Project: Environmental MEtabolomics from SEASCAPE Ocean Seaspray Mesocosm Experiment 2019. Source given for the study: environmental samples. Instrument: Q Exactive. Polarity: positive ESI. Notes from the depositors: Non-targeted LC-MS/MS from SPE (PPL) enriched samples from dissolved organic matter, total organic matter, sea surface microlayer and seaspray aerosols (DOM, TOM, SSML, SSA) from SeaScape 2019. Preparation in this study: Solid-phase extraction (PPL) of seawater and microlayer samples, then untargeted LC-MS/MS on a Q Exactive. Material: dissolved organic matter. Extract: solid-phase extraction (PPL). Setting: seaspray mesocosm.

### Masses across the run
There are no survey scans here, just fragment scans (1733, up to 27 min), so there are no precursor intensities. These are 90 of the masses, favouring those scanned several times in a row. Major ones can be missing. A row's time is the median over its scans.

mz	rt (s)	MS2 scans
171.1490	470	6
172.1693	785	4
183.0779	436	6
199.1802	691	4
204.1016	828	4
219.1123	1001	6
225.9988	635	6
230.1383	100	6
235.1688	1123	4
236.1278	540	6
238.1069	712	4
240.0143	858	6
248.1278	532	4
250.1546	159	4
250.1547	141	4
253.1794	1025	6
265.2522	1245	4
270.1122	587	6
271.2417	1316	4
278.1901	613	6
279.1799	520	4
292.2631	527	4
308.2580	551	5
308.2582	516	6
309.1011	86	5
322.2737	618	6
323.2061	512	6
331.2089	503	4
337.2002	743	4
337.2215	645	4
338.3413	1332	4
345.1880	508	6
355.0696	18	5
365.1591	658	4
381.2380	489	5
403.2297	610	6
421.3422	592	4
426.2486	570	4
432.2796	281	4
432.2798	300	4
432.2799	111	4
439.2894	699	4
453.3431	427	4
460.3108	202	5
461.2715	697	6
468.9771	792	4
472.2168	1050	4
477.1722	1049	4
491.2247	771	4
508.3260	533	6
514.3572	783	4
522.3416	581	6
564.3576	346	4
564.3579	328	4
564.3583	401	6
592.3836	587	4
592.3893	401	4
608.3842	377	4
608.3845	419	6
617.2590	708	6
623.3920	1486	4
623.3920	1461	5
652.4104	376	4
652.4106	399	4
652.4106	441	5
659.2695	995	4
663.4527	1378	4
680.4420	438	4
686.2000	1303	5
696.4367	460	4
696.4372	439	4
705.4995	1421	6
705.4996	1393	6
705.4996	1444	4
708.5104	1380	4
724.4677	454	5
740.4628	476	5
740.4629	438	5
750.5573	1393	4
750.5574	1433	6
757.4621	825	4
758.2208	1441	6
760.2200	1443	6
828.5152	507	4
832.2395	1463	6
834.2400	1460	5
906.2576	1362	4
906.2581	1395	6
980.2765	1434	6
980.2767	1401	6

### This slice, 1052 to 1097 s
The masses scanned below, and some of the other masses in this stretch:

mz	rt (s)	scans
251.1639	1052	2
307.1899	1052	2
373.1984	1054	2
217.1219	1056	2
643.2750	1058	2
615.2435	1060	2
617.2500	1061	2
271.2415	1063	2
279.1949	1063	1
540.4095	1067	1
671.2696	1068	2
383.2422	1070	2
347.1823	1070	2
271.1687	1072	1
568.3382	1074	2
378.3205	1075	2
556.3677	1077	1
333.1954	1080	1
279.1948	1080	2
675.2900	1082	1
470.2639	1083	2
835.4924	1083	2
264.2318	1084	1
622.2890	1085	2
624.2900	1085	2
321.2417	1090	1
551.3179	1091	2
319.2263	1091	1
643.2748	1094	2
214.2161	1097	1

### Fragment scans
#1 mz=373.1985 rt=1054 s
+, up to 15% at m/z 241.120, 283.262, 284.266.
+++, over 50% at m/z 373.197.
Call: Tentative composition C20H30NaO5+.

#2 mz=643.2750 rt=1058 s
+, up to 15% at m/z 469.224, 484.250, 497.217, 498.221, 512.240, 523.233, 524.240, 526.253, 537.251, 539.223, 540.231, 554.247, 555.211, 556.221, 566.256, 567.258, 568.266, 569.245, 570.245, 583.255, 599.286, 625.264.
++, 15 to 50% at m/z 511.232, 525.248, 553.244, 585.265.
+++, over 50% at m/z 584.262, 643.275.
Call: Likely formula C35H38N4O8 ([M+H]+, ion C35H39N4O8+).

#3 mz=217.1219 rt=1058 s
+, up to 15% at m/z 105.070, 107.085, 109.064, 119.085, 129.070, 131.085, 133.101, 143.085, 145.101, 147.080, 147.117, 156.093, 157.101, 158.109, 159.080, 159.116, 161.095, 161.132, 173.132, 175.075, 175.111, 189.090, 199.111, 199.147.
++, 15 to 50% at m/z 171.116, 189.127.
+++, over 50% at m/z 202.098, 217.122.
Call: Composition C14H17O2+; not identified further. Estimated probability 0.99.
Assigned peaks: 217.122 precursor | 202.098 C13H14O2+• | 199.111 C14H15O+ | 189.127 C13H17O+ | 175.111 C12H15O+ | 173.132 C13H17+ | 171.116 C13H15+ | 161.095 C11H13O+ | 157.101 C12H13+ | 156.093 C12H12+• | 147.080 C10H11O+ | 145.101 C11H13+ | 143.085 C11H11+ | 133.101 C10H13+ | 131.085 C10H11+ | 119.085 C9H11+ | 109.064 C7H9O+

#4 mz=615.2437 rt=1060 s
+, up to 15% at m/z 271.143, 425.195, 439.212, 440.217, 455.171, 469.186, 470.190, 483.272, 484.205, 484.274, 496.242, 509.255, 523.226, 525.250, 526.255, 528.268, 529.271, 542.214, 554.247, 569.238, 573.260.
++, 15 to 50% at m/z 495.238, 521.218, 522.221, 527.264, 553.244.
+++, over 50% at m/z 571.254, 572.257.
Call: Likely formula C33H34N4O8 ([M+H]+, ion C33H35N4O8+). Estimated probability 0.96. Likely class: Tetrapyrroles and derivatives.
Assigned peaks: 571.254 C32H35N4O6+ | 553.244 C32H33N4O5+ | 527.264 C31H35N4O4+ | 521.218 C31H29N4O4+ | 495.238 C30H31N4O3+ | 484.205 C25H30N3O7+ | 469.186 C27H25N4O4+ | 439.212 C27H27N4O2+ | 271.143 C16H19N2O2+

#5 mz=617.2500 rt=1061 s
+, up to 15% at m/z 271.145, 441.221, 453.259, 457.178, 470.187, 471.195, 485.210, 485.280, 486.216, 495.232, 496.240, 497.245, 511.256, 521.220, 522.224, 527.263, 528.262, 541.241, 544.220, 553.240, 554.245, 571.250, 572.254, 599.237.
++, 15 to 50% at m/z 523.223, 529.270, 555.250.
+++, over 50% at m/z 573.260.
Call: Tentative composition C33H35N4O8+. The selected precursor is its M+2 isotope peak.

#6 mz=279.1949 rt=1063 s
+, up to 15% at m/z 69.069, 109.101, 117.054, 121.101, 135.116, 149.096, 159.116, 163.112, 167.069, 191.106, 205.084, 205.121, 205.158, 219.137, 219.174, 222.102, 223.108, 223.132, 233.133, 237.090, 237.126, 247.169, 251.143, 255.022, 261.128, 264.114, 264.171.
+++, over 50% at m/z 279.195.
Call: Likely formula C17H26O3 ([M+H]+, ion C17H27O3+). Estimated probability 0.84.
Assigned peaks: 279.195 precursor | 264.171 C16H24O3+• | 247.169 C16H23O2+ | 223.132 C13H19O3+ | 219.174 C15H23O+ | 219.137 C14H19O2+ | 205.158 C14H21O+ | 205.121 C13H17O2+ | 191.106 C12H15O2+ | 167.069 C9H11O3+ | 163.112 C11H15O+ | 159.116 C12H15+ | 149.096 C10H13O+ | 135.116 C10H15+ | 121.101 C9H13+ | 117.054 C5H9O3+ | 109.101 C8H13+ | 69.069 C5H9+

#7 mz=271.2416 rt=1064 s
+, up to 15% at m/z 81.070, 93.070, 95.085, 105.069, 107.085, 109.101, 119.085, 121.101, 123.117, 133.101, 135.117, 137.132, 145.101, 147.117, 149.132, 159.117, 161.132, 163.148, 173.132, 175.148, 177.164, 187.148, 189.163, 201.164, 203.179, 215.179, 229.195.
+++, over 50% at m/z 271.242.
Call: Composition C20H31+; not identified further. Estimated probability 1.00.
Assigned peaks: 271.242 precursor | 229.195 C17H25+ | 215.179 C16H23+ | 203.179 C15H23+ | 201.164 C15H21+ | 189.163 C14H21+ | 187.148 C14H19+ | 177.164 C13H21+ | 175.148 C13H19+ | 173.132 C13H17+ | 163.148 C12H19+ | 161.132 C12H17+ | 159.117 C12H15+ | 149.132 C11H17+ | 147.117 C11H15+ | 145.101 C11H13+ | 137.132 C10H17+ | 135.117 C10H15+ | 133.101 C10H13+ | 123.117 C9H15+ | 121.101 C9H13+ | 119.085 C9H11+ | 109.101 C8H13+ | 107.085 C8H11+ | 105.069 C8H9+ | 95.085 C7H11+ | 93.070 C7H9+ | 81.070 C6H9+

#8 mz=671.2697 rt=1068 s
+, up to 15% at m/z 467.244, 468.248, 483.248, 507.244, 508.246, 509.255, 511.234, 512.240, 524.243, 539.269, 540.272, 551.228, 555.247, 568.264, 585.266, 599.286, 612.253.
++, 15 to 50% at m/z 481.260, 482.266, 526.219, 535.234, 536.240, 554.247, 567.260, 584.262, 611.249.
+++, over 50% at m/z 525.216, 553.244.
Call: Neutral losses: C2H4O2 to 611.249. Ranked ion formulas (unconfirmed): C36H39N4O9+, score 0.19.

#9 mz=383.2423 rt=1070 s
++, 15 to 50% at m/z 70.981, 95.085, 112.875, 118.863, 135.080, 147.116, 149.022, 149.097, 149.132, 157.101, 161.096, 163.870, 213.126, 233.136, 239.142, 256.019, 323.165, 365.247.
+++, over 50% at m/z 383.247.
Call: Tentative composition C21H35O6+.

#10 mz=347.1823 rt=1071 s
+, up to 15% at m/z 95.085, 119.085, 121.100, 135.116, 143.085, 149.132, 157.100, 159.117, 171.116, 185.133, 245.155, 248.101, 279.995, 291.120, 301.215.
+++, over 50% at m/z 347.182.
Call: Likely formula C18H28O5 ([M+Na]+, ion C18H28NaO5+). Estimated probability 0.79.
Assigned peaks: 347.182 precursor | 291.120 C14H20NaO5+ | 171.116 C13H15+ | 159.117 C12H15+ | 157.100 C12H13+ | 149.132 C11H17+ | 143.085 C11H11+ | 135.116 C10H15+ | 121.100 C9H13+ | 119.085 C9H11+ | 95.085 C7H11+

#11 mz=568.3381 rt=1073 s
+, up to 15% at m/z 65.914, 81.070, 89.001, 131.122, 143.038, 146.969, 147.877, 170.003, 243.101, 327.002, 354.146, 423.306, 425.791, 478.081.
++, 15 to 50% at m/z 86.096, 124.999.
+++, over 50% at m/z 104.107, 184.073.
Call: Lipid: LPC 22:6 (C30H50NO7P, [M+H]+).
Assigned peaks: 354.146 C17H25NO5P+ | 243.101 C15H15O3+ | 184.073 C5H15NO4P+ | 124.999 C2H6O4P+ | 104.107 C5H14NO+ | 86.096 C5H12N+ | 81.070 C6H9+

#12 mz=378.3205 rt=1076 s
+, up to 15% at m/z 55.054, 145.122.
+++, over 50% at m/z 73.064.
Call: Composition C20H44NO5+; not identified further. Estimated probability 0.98.
Assigned peaks: 73.064 C4H9O+ | 55.054 C4H7+
Possible structures (probability): 1,6,11,16,21-pentaoxacyclopentacosane, C1CCOCCCCOCCCCOCCCCOCCCCOC1 as [M+NH4]+ 0.49 | 4-[4-[4-[4-(4-aminobutoxy)butoxy]butoxy]butoxy]butan-1-ol, NCCCCOCCCCOCCCCOCCCCOCCCCO as [M+H]+ 0.06 | other 0.45

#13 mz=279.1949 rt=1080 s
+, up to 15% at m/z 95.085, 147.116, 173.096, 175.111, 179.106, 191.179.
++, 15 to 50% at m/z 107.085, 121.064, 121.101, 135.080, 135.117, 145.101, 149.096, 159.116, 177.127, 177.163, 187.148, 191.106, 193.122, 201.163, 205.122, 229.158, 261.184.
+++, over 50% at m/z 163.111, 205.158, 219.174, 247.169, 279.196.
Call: Composition C17H27O3+; not identified further. Estimated probability 1.00.
Assigned peaks: 279.196 precursor | 261.184 C17H25O2+ | 247.169 C16H23O2+ | 229.158 C16H21O+ | 219.174 C15H23O+ | 205.158 C14H21O+ | 205.122 C13H17O2+ | 201.163 C15H21+ | 193.122 C12H17O2+ | 191.179 C14H23+ | 191.106 C12H15O2+ | 187.148 C14H19+ | 179.106 C11H15O2+ | 177.163 C13H21+ | 177.127 C12H17O+ | 175.111 C12H15O+ | 163.111 C11H15O+ | 159.116 C12H15+ | 149.096 C10H13O+ | 147.116 C11H15+ | 145.101 C11H13+ | 135.117 C10H15+ | 135.080 C9H11O+ | 121.101 C9H13+ | 121.064 C8H9O+ | 107.085 C8H11+ | 95.085 C7H11+

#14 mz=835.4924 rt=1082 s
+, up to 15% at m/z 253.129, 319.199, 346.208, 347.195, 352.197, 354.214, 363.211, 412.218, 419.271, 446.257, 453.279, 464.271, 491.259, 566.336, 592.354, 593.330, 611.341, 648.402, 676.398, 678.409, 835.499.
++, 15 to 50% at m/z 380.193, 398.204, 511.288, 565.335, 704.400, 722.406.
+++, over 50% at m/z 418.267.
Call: Likely formula C43H68N6O9 ([M+Na]+, ion C43H68N6NaO9+). Estimated probability 0.93. Likely class: Peptidomimetics.
Assigned peaks: 835.499 precursor | 418.267 C21H37N3NaO4+ | 412.218 C18H30N5O6+ | 398.204 C20H29N3NaO4+ | 380.193 C20H27N3NaO3+ | 354.214 C19H29N3NaO2+ | 352.197 C16H26N5O4+ | 346.208 C14H28N5O5+

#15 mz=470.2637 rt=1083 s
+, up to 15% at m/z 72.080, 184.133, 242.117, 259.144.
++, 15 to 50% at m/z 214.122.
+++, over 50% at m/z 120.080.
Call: Tentative composition C26H36N3O5+. Estimated probability 0.69.
Assigned peaks: 259.144 C15H19N2O2+ | 242.117 C15H16NO2+ | 214.122 C14H16NO+ | 184.133 C10H18NO2+ | 120.080 C8H10N+ | 72.080 C4H10N+

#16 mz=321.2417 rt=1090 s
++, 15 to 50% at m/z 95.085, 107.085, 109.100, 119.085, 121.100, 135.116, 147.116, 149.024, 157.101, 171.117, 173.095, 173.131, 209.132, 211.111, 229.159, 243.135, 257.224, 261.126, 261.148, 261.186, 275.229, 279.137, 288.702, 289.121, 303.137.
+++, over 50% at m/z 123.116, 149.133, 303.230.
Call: Likely formula C20H32O3 ([M+H]+, ion C20H33O3+).

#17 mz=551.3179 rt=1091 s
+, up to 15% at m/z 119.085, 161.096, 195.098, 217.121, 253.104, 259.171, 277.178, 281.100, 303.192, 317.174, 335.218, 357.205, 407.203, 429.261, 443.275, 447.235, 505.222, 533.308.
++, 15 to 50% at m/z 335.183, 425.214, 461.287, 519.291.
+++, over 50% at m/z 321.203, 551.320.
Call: Likely formula C28H48O9 ([M+Na]+, ion C28H48NaO9+). Estimated probability 0.99.
Assigned peaks: 551.320 precursor | 533.308 C28H46NaO8+ | 519.291 C27H44NaO8+ | 461.287 C25H42NaO6+ | 443.275 C25H40NaO5+ | 429.261 C24H38NaO5+ | 425.214 C20H34NaO8+ | 407.203 C20H32NaO7+ | 335.218 C18H32NaO4+ | 335.183 C17H28NaO5+ | 321.203 C17H30NaO4+ | 303.192 C17H28NaO3+ | 253.104 C11H18NaO5+ | 195.098 C9H16NaO3+

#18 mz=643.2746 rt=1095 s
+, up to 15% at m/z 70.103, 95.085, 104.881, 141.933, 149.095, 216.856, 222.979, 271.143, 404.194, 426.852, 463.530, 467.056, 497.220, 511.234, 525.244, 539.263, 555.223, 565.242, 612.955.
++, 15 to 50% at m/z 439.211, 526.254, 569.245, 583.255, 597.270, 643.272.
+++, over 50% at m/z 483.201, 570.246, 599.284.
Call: Likely formula C35H38N4O8 ([M+H]+, ion C35H39N4O8+). Estimated probability 0.95. Likely class: Tetrapyrroles and derivatives.
Assigned peaks: 643.272 precursor | 599.284 C34H39N4O6+ | 597.270 C34H37N4O6+ | 565.242 C33H33N4O5+ | 555.223 C31H31N4O6+ | 511.234 C30H31N4O4+ | 497.220 C34H29N2O2+ | 271.143 C16H19N2O2+ | 149.095 C10H13O+ | 95.085 C7H11+

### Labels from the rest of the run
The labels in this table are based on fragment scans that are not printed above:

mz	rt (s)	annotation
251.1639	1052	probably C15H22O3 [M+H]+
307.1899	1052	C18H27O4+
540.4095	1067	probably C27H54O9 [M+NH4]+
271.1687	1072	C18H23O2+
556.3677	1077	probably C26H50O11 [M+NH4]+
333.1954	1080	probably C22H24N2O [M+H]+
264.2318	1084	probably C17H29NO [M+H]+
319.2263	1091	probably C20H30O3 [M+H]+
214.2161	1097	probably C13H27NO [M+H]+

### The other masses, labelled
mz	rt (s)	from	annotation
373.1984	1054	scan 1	tentatively C20H30NaO5+
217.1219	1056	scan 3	C14H17O2+
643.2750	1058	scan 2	probably C35H38N4O8 [M+H]+
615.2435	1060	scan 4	probably C33H34N4O8 [M+H]+
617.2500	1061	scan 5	perhaps an isotope peak of C33H35N4O8+
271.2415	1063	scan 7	C20H31+
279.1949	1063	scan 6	probably C17H26O3 [M+H]+
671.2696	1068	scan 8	unknown
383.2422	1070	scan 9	tentatively C21H35O6+
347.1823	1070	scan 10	probably C18H28O5 [M+Na]+
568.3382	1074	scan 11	LPC 22:6, C30H50NO7P [M+H]+
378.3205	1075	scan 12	C20H44NO5+
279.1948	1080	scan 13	C17H27O3+
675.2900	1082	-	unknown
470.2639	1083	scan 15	tentatively C26H36N3O5+
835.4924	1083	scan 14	probably C43H68N6O9 [M+Na]+
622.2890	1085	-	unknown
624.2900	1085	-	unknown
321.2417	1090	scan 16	probably C20H32O3 [M+H]+
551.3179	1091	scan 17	probably C28H48O9 [M+Na]+
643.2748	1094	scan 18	probably C35H38N4O8 [M+H]+